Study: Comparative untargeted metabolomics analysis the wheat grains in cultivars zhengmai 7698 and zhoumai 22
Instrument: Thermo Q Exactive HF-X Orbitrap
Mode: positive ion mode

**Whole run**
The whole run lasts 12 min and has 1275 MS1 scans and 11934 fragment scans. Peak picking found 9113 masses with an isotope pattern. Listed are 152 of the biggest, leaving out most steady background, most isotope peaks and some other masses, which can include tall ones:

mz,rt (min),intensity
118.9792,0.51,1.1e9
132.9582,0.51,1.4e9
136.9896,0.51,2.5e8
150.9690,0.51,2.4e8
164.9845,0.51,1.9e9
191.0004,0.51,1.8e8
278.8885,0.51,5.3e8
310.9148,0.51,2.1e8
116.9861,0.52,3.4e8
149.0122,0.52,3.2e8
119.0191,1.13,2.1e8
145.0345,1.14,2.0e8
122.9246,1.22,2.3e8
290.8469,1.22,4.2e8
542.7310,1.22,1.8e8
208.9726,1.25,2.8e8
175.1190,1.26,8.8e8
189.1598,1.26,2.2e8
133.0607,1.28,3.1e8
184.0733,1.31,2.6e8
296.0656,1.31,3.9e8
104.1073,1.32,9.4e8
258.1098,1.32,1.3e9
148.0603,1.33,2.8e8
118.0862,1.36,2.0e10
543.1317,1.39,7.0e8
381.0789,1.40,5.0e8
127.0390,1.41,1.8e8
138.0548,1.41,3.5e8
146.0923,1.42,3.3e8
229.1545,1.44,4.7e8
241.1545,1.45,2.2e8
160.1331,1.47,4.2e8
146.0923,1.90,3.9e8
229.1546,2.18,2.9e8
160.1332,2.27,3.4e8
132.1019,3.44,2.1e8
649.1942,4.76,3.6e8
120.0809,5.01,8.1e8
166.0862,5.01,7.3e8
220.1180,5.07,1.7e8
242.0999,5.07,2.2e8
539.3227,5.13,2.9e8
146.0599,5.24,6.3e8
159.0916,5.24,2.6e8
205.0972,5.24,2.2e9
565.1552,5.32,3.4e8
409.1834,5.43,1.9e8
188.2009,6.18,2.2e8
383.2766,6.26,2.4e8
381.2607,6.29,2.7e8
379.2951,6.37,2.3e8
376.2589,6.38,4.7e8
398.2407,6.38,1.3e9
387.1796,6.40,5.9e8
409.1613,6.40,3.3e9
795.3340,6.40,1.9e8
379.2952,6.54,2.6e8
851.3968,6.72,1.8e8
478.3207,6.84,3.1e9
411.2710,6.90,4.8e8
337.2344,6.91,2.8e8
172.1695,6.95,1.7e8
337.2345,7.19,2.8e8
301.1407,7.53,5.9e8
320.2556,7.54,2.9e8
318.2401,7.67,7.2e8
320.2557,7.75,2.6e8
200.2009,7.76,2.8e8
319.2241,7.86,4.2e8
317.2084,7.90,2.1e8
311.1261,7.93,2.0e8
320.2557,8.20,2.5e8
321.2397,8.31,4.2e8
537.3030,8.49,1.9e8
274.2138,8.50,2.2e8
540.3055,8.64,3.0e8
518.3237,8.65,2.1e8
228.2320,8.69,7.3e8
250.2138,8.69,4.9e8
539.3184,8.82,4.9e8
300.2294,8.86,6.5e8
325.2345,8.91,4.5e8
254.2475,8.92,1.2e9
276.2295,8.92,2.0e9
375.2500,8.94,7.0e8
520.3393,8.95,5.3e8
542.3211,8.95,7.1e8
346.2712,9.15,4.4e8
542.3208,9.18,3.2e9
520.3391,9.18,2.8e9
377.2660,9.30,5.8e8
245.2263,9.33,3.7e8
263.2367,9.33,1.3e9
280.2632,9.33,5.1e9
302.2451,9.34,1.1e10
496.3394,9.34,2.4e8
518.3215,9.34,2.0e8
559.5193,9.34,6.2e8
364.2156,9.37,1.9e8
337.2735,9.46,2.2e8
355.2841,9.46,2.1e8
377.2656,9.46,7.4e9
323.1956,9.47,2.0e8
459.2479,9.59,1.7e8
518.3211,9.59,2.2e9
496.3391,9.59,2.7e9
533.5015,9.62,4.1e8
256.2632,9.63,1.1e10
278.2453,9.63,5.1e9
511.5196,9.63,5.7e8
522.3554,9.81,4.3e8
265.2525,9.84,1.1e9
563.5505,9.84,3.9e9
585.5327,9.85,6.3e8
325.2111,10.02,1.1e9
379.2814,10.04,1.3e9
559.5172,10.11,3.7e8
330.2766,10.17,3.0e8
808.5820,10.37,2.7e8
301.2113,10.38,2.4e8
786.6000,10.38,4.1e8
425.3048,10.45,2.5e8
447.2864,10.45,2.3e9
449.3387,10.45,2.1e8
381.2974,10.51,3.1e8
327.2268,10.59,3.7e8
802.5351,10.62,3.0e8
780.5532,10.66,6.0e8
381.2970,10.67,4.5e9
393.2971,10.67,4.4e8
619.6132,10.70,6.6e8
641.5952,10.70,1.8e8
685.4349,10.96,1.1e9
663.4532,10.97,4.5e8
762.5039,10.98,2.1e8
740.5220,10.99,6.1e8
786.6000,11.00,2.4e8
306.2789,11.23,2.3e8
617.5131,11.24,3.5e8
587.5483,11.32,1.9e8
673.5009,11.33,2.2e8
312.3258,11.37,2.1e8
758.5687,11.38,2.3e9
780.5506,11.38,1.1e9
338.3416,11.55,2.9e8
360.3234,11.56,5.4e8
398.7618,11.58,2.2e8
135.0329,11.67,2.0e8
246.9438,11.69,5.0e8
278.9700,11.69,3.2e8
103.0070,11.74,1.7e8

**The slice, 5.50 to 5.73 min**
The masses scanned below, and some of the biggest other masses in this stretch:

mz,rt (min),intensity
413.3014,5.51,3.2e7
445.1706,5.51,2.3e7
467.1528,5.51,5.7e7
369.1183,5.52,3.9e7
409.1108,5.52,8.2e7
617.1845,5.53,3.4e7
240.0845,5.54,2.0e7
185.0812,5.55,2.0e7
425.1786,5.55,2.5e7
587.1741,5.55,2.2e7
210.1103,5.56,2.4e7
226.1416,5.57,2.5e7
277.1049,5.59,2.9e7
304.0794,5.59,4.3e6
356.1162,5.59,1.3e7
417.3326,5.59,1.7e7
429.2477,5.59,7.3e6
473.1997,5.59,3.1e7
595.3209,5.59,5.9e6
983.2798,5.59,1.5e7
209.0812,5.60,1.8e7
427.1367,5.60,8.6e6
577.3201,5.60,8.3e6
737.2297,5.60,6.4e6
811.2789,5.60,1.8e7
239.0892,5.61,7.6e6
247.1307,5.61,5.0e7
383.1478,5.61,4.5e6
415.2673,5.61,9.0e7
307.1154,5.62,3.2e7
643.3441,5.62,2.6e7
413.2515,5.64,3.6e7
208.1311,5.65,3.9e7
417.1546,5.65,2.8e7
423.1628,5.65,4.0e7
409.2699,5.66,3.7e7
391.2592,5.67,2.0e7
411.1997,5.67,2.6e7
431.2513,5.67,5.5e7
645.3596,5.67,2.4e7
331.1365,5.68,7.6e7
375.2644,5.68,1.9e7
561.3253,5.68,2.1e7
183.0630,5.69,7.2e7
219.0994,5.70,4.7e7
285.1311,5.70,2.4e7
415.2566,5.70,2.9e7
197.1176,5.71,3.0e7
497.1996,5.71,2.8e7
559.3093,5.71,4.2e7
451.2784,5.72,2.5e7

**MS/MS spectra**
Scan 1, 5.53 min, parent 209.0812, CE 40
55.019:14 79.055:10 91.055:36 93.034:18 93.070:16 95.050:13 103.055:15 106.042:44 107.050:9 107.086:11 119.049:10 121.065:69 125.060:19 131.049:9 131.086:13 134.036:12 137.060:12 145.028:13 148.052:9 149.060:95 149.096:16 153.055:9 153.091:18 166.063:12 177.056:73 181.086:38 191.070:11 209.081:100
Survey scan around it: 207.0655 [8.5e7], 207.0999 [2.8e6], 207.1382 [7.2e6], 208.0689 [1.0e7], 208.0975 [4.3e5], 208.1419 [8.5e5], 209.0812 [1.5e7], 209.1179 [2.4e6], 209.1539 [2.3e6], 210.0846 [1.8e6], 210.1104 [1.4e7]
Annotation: Composition C11H13O4+; not identified further. Estimated probability 1.00.
Annotated peaks:
- 209.081 = precursor
- 191.070 = C11H11O3+
- 181.086 = C10H13O3+
- 177.056 = C10H9O3+
- 166.063 = C9H10O3+•
- 153.091 = C9H13O2+
- 153.055 = C8H9O3+
- 149.060 = C9H9O2+
- 145.028 = C9H5O2+
- 137.060 = C8H9O2+
- 134.036 = C8H6O2+•
- 131.086 = C10H11+
- 131.049 = C9H7O+
- 125.060 = C7H9O2+
- 121.065 = C8H9O+
- 119.049 = C8H7O+
- 107.086 = C8H11+
- 107.050 = C7H7O+
- 106.042 = C7H6O+•
- 103.055 = C8H7+
- 95.050 = C6H7O+
- 93.070 = C7H9+
- 93.034 = C6H5O+
- 91.055 = C7H7+
- 79.055 = C6H7+
- 55.019 = C3H3O+

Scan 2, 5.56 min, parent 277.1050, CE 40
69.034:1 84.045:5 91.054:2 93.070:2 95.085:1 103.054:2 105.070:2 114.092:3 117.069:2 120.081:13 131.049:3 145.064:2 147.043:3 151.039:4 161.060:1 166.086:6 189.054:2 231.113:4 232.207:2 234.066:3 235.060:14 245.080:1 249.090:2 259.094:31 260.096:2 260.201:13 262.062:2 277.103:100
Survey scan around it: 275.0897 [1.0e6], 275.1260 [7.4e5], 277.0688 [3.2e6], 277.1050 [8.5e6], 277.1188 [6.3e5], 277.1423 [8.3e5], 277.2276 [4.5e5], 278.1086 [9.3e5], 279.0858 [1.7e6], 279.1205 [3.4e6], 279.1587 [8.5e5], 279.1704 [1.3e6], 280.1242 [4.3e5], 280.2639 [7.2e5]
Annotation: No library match. Formula: undetermined. Mass differences fit H2O to 259.094. Fragments with one fitting formula: 120.081 C8H10N+, 114.092 C6H12NO+, 105.070 C8H9+, 103.054 C8H7+, 93.070 C7H9+, 91.054 C7H7+, 84.045 C4H6NO+. Commonly read as 120.081 (phenylalanine immonium), 84.045 (glutamate or glutamine fragment), though other structures fit.

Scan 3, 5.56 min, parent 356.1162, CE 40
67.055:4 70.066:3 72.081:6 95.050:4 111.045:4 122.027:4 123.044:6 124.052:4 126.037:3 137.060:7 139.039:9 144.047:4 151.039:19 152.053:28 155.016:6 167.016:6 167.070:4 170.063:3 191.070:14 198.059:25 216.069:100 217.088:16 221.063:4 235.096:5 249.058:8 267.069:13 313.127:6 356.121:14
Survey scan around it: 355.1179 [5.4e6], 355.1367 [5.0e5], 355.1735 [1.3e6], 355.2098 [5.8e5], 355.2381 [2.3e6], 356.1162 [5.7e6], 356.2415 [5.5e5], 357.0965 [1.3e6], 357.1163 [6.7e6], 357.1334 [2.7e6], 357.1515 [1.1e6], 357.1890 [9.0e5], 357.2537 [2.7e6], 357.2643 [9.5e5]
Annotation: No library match. Formula: undetermined. Fragments with one fitting formula: 139.039 C7H7O3+, 123.044 C7H7O2+, 72.081 C4H10N+.

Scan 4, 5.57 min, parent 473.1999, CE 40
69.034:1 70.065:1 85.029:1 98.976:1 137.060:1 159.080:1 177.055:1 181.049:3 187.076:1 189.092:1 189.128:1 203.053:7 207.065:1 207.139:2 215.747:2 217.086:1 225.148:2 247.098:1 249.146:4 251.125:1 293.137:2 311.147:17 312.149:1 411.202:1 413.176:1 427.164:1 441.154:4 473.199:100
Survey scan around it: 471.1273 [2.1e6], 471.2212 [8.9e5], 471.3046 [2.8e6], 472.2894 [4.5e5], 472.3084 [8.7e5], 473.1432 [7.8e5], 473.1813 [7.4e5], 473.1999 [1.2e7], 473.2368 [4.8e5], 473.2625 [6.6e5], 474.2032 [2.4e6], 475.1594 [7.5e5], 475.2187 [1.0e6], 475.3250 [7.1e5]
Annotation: C20H34NaO11+; most likely C20H34O11 as [M+Na]+. No structure assigned. Estimated probability 0.81.
Annotated peaks:
- 473.199 = precursor
- 411.202 = C19H32NaO8+
- 311.147 = C14H24NaO6+
- 293.137 = C14H22NaO5+
- 249.146 = C13H22NaO3+
- 247.098 = C14H15O4+
- 217.086 = C13H13O3+
- 207.139 = C13H19O2+
- 207.065 = C11H11O4+
- 203.053 = C6H12NaO6+
- 189.092 = C12H13O2+
- 187.076 = C12H11O2+
- 181.049 = C9H9O4+
- 177.055 = C10H9O3+

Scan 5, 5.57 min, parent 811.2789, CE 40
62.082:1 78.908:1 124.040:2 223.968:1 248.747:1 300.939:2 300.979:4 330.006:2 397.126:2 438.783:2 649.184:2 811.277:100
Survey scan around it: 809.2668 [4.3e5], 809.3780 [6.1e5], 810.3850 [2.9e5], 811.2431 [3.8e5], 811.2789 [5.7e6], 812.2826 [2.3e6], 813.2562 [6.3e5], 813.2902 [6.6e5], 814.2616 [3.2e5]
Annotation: Tentative composition C39H48NaO17+. This ion alone may not settle the call.

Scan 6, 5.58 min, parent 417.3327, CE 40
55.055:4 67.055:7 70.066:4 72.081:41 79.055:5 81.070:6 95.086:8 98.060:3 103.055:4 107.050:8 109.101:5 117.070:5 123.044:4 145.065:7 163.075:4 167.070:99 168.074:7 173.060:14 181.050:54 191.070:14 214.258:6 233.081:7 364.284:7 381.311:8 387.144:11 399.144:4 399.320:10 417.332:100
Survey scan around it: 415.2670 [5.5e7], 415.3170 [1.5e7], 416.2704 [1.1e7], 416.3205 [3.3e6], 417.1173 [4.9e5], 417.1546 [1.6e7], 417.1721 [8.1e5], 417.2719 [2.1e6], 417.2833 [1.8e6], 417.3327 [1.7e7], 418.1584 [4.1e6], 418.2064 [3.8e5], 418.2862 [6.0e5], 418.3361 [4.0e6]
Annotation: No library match. Formula: undetermined. Fragments with one fitting formula: 117.070 C9H9+, 109.101 C8H13+, 107.050 C7H7O+, 95.086 C7H11+, 81.070 C6H9+, 79.055 C6H7+, 72.081 C4H10N+, 67.055 C5H7+. The spectrum may be mixed.

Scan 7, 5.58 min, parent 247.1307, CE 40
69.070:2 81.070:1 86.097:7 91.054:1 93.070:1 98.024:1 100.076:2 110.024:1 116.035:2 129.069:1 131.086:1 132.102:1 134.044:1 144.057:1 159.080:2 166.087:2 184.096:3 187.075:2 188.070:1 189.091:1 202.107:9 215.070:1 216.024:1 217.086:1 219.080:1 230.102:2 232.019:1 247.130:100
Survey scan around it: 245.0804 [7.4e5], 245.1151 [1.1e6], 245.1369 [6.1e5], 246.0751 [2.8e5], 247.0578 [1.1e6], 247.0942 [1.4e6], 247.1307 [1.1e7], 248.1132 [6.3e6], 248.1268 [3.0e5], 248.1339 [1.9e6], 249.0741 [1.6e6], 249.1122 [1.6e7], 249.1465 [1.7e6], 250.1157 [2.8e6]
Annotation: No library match. Formula: undetermined. Fragments with one fitting formula: 116.035 C4H6NO3+, 100.076 C5H10NO+, 98.024 C4H4NO2+, 93.070 C7H9+, 91.054 C7H7+, 86.097 C5H12N+, 81.070 C6H9+, 69.070 C5H9+. Commonly read as 86.097 (leucine or isoleucine immonium), though other structures fit.

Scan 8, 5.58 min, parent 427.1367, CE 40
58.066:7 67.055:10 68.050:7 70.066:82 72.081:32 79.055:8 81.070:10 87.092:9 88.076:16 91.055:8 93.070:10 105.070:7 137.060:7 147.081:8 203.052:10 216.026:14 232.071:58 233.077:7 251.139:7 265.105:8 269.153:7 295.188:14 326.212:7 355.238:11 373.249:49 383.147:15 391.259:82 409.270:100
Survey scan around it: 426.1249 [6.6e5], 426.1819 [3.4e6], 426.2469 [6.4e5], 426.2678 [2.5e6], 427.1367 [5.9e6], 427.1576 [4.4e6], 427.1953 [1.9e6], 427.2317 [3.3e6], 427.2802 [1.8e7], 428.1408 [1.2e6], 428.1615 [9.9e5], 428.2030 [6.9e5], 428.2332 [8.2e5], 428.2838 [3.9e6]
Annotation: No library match. Formula: undetermined. Fragments with one fitting formula: 105.070 C8H9+, 93.070 C7H9+, 91.055 C7H7+, 88.076 C4H10NO+, 87.092 C4H11N2+, 81.070 C6H9+, 79.055 C6H7+, 72.081 C4H10N+, 70.066 C4H8N+, 68.050 C4H6N+, 67.055 C5H7+, 58.066 C3H8N+. Commonly read as 70.066 (proline immonium), though other structures fit. The spectrum may be mixed.

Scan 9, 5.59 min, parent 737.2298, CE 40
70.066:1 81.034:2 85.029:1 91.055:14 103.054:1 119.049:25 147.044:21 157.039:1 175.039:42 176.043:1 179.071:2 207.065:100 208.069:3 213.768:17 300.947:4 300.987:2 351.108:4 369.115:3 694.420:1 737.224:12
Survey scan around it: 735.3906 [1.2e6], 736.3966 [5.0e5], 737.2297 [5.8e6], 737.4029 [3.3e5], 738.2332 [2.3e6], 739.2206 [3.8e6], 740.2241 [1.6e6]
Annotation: Likely 3',6-Disinapoylsucrose, COc1cc(C=CC(=O)OCC2OC(OC3(CO)OC(CO)C(O)C3OC(=O)C=Cc3cc(OC)c(O)c(OC)c3)C(O)C(O)C2O)cc(OC)c1O or a close isomer (C34H42O19, [M+H-H2O]+). Estimated probability 0.79. Class: Cinnamic acids and derivatives.
Annotated peaks:
- 737.224 = precursor
- 351.108 = C17H19O8+
- 207.065 = C11H11O4+
- 175.039 = C10H7O3+
- 147.044 = C9H7O2+
- 119.049 = C8H7O+
- 91.055 = C7H7+

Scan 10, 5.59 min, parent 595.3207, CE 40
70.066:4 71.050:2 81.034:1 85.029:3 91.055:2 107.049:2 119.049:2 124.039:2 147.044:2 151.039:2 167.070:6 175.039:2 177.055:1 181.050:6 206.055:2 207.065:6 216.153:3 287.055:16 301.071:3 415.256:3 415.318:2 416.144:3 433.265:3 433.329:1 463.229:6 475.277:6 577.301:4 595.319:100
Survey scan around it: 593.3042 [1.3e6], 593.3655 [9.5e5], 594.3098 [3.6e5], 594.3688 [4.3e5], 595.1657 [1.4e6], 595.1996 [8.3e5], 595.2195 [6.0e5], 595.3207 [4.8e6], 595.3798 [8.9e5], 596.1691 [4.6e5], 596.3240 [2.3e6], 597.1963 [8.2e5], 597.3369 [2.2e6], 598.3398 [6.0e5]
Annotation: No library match. Formula: undetermined. Fragments with one fitting formula: 107.049 C7H7O+, 91.055 C7H7+, 85.029 C4H5O2+, 81.034 C5H5O+, 71.050 C4H7O+, 70.066 C4H8N+. Commonly read as 70.066 (proline immonium), though other structures fit.

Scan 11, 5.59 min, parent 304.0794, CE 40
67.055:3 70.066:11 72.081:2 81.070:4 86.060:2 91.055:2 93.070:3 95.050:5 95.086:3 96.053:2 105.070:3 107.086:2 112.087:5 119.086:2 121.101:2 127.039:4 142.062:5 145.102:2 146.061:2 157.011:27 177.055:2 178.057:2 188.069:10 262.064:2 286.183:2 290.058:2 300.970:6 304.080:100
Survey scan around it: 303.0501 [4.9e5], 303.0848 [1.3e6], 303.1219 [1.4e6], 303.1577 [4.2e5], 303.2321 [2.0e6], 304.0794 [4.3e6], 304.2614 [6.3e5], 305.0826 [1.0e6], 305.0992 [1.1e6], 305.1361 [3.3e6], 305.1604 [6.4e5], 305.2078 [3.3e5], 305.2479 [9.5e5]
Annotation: C13H15NNaO6+; most likely C13H15NO6 as [M+Na]+. No structure assigned. Estimated probability 0.96. Class: Carboxylic acids and derivatives.
Candidates for C13H15NO6 [M+Na]+, with the chance of each:
- 8% O=C(O)CC(O)C(=O)NC(Cc1ccccc1)C(=O)O (in silico)
- 3% O=C(CC(O)C(=O)O)NC(Cc1ccccc1)C(=O)O (in silico)
- 89% other
Annotated peaks:
- 304.080 = precursor
- 188.069 = C9H11NNaO2+
- 177.055 = C10H9O3+
- 157.011 = C4H6NaO5+
- 146.061 = C9H8NO+
- 145.102 = C11H13+
- 142.062 = C8H9NNa+
- 127.039 = C6H7O3+
- 121.101 = C9H13+
- 119.086 = C9H11+
- 107.086 = C8H11+
- 105.070 = C8H9+
- 95.086 = C7H11+
- 95.050 = C6H7O+
- 93.070 = C7H9+
- 91.055 = C7H7+
- 86.060 = C4H8NO+
- 81.070 = C6H9+
- 72.081 = C4H10N+
- 70.066 = C4H8N+
- 67.055 = C5H7+

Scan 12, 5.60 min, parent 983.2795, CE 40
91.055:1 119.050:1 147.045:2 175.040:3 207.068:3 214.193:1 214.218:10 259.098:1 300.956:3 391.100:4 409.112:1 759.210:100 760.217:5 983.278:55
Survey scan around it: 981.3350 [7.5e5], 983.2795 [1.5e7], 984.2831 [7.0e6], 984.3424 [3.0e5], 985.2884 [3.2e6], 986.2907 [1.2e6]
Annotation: C45H52NaO23+; most likely C45H52O23 as [M+Na]+. No structure assigned. Estimated probability 0.90. Class: Cinnamic acids and derivatives.
Candidates for C45H52O23 [M+Na]+, with the chance of each:
- 29% COc1cc(C=CC(=O)OC2OC(COC3OC(CO)C(O)C(O)C3OC(=O)C=Cc3cc(OC)c(O)c(OC)c3)C(O)C(O)C2OC(=O)C=Cc2cc(OC)c(O)c(OC)c2)cc(OC)c1O
- 5% COc1cc(C=CC(=O)OCC2OC(OC3(CO)OC(CO)C(OC(=O)C=Cc4cc(OC)c(O)c(OC)c4)C3OC(=O)C=Cc3cc(OC)c(O)c(OC)c3)C(O)C(O)C2O)cc(OC)c1O
- 4% COc1cc(C=CC(=O)OCC2OC(OCC3OC(OC(=O)C=Cc4cc(OC)c(O)c(OC)c4)C(OC(=O)C=Cc4cc(OC)c(O)c(OC)c4)C(O)C3O)C(O)C(O)C2O)cc(OC)c1O
- 3% COc1cc(C=CC(=O)OCC2OC(OC3(CO)OC(COC(=O)C=Cc4cc(OC)c(O)c(OC)c4)C(O)C3OC(=O)C=Cc3cc(OC)c(O)c(OC)c3)C(O)C(O)C2O)cc(OC)c1O
- 59% other
Annotated peaks:
- 983.278 = precursor
- 759.210 = C34H40NaO18+

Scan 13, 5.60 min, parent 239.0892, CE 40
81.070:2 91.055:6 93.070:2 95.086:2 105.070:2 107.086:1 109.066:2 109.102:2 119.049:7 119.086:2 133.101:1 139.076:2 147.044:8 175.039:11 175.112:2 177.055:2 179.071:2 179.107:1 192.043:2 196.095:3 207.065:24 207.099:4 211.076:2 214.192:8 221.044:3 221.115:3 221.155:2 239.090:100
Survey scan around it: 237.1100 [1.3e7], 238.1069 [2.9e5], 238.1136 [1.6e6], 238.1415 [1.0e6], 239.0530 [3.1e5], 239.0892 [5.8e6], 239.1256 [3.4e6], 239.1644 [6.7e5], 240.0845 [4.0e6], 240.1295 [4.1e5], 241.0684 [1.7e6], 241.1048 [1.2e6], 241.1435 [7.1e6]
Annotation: Tentative composition C10H16NaO5+. This spectrum alone may not be enough to confirm it.

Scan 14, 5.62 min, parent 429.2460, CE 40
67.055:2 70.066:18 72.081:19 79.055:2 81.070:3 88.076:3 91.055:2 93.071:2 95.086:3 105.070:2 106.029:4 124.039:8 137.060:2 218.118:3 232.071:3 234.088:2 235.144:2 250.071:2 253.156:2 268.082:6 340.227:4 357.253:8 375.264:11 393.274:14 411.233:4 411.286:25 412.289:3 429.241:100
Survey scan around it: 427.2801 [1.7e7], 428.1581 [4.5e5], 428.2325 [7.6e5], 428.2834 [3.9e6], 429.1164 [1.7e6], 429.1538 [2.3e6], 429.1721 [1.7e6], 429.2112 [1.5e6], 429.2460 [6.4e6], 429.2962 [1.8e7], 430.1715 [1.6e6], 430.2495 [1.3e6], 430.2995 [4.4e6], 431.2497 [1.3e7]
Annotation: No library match. Formula: undetermined. Fragments with one fitting formula: 124.039 C6H6NO2+, 105.070 C8H9+, 95.086 C7H11+, 93.071 C7H9+, 91.055 C7H7+, 88.076 C4H10NO+, 81.070 C6H9+, 79.055 C6H7+, 72.081 C4H10N+, 70.066 C4H8N+, 67.055 C5H7+. Commonly read as 70.066 (proline immonium), though other structures fit. The spectrum may be mixed.

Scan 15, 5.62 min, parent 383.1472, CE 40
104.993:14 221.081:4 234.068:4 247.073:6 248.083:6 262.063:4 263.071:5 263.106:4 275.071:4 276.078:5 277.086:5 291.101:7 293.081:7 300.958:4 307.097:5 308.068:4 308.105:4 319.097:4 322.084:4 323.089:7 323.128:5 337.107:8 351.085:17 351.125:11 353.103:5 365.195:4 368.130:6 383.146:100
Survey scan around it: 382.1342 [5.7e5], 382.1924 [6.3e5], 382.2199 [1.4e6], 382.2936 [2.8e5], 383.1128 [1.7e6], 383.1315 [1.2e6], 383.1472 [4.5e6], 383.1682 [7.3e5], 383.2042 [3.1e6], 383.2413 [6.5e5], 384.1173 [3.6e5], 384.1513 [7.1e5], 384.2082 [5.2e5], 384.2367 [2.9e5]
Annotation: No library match. Formula: undetermined. Mass differences fit C2H6O to 337.107. The spectrum may be mixed.

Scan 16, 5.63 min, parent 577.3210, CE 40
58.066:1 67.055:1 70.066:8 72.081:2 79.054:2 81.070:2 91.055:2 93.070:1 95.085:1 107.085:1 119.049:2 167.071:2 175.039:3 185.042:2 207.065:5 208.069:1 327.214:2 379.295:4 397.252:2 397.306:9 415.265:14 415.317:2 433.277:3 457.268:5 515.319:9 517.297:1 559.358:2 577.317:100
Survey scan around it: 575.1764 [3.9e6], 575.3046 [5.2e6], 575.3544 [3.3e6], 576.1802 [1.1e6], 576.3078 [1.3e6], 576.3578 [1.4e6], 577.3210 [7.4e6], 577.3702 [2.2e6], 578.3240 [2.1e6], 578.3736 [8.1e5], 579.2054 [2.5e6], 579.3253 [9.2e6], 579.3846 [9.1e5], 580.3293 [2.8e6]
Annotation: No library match. Formula: undetermined. Fragments with one fitting formula: 107.085 C8H11+, 95.085 C7H11+, 93.070 C7H9+, 91.055 C7H7+, 81.070 C6H9+, 79.054 C6H7+, 72.081 C4H10N+, 70.066 C4H8N+, 67.055 C5H7+, 58.066 C3H8N+. Commonly read as 70.066 (proline immonium), though other structures fit.

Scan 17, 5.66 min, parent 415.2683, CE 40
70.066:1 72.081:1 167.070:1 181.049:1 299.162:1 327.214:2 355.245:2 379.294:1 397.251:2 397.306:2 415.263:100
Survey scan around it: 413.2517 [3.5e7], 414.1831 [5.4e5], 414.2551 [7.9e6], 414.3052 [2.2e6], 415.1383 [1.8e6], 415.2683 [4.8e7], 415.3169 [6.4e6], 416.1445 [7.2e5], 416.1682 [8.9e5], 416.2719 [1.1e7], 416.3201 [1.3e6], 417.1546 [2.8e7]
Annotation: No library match. Formula: undetermined. Fragments with one fitting formula: 72.081 C4H10N+, 70.066 C4H8N+. Commonly read as 70.066 (proline immonium), though other structures fit.

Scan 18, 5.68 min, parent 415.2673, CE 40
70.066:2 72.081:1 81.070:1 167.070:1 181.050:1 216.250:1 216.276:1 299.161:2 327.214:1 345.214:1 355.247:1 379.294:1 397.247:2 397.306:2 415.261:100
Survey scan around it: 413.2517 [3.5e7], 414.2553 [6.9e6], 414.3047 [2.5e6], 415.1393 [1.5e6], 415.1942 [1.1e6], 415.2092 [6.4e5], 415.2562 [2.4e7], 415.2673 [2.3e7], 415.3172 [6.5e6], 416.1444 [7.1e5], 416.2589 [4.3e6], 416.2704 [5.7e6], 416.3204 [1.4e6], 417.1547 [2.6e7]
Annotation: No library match. Formula: undetermined. Mass differences fit C2H4O2 to 355.247. Fragments with one fitting formula: 81.070 C6H9+, 72.081 C4H10N+, 70.066 C4H8N+. Commonly read as 70.066 (proline immonium), though other structures fit. The spectrum may be mixed.

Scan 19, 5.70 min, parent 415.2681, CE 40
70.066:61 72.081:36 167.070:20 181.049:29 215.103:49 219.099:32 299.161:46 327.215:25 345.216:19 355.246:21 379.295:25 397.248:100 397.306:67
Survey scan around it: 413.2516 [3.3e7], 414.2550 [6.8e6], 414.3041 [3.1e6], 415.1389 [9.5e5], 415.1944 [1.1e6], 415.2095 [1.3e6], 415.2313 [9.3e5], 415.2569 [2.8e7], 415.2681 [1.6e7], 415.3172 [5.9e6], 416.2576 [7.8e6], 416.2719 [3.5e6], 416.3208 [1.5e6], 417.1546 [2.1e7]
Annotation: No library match. Formula: undetermined. Fragments with one fitting formula: 72.081 C4H10N+, 70.066 C4H8N+. Commonly read as 70.066 (proline immonium), though other structures fit. The spectrum may be mixed.

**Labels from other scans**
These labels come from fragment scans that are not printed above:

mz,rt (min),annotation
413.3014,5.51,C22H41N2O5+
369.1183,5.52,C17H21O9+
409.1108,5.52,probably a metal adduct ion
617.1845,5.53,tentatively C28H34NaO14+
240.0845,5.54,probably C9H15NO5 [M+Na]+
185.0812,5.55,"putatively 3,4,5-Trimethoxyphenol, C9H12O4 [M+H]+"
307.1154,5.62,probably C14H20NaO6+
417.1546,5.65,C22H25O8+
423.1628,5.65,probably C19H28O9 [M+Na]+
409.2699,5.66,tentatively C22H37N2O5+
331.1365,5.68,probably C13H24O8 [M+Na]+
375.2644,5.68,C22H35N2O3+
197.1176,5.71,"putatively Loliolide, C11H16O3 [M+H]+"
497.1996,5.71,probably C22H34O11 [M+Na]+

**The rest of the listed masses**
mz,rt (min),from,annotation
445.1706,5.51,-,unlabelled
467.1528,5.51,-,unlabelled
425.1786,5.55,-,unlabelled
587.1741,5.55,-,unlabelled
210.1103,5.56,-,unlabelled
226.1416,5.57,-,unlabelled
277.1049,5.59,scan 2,unlabelled
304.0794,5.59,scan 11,probably C13H15NO6 [M+Na]+
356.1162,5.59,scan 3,unlabelled
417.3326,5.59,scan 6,unlabelled
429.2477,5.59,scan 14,unlabelled
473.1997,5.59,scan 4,probably C20H34O11 [M+Na]+
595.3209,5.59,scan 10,unlabelled
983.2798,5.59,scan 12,probably C45H52O23 [M+Na]+
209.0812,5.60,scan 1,C11H13O4+
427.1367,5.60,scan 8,unlabelled
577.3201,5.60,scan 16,unlabelled
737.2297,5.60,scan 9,"likely 3',6-Disinapoylsucrose or an isomer, C34H42O19 [M+H-H2O]+"
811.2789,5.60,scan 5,tentatively C39H48NaO17+
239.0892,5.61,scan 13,tentatively C10H16NaO5+
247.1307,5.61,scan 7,unlabelled
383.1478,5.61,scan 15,unlabelled
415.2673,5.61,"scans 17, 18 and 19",unlabelled
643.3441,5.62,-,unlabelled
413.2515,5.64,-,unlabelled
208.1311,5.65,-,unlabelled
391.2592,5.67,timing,probably [M+H-H2O]+ of the molecule that gives 409.2699 (tentatively C22H36N2O5)
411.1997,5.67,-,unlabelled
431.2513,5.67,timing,probably [M+Na]+ of the molecule that gives 409.2699 (tentatively C22H36N2O5)
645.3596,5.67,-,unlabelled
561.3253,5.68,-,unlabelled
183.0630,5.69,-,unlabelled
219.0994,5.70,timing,probably [M+Na]+ of the molecule that gives 197.1176 (putatively Loliolide)
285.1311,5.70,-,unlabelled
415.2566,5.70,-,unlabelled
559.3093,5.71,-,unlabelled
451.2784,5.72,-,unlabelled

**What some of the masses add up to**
- At 5.66 min, 3 masses probably come from one molecule, C22H36N2O5: 409.2699 [M+H]+, 431.2513 [M+Na]+ and 391.2592 [M+H-H2O]+.
- At 5.71 min, 2 masses probably come from one molecule, putatively Loliolide (C11H16O3): 197.1176 [M+H]+ and 219.0994 [M+Na]+.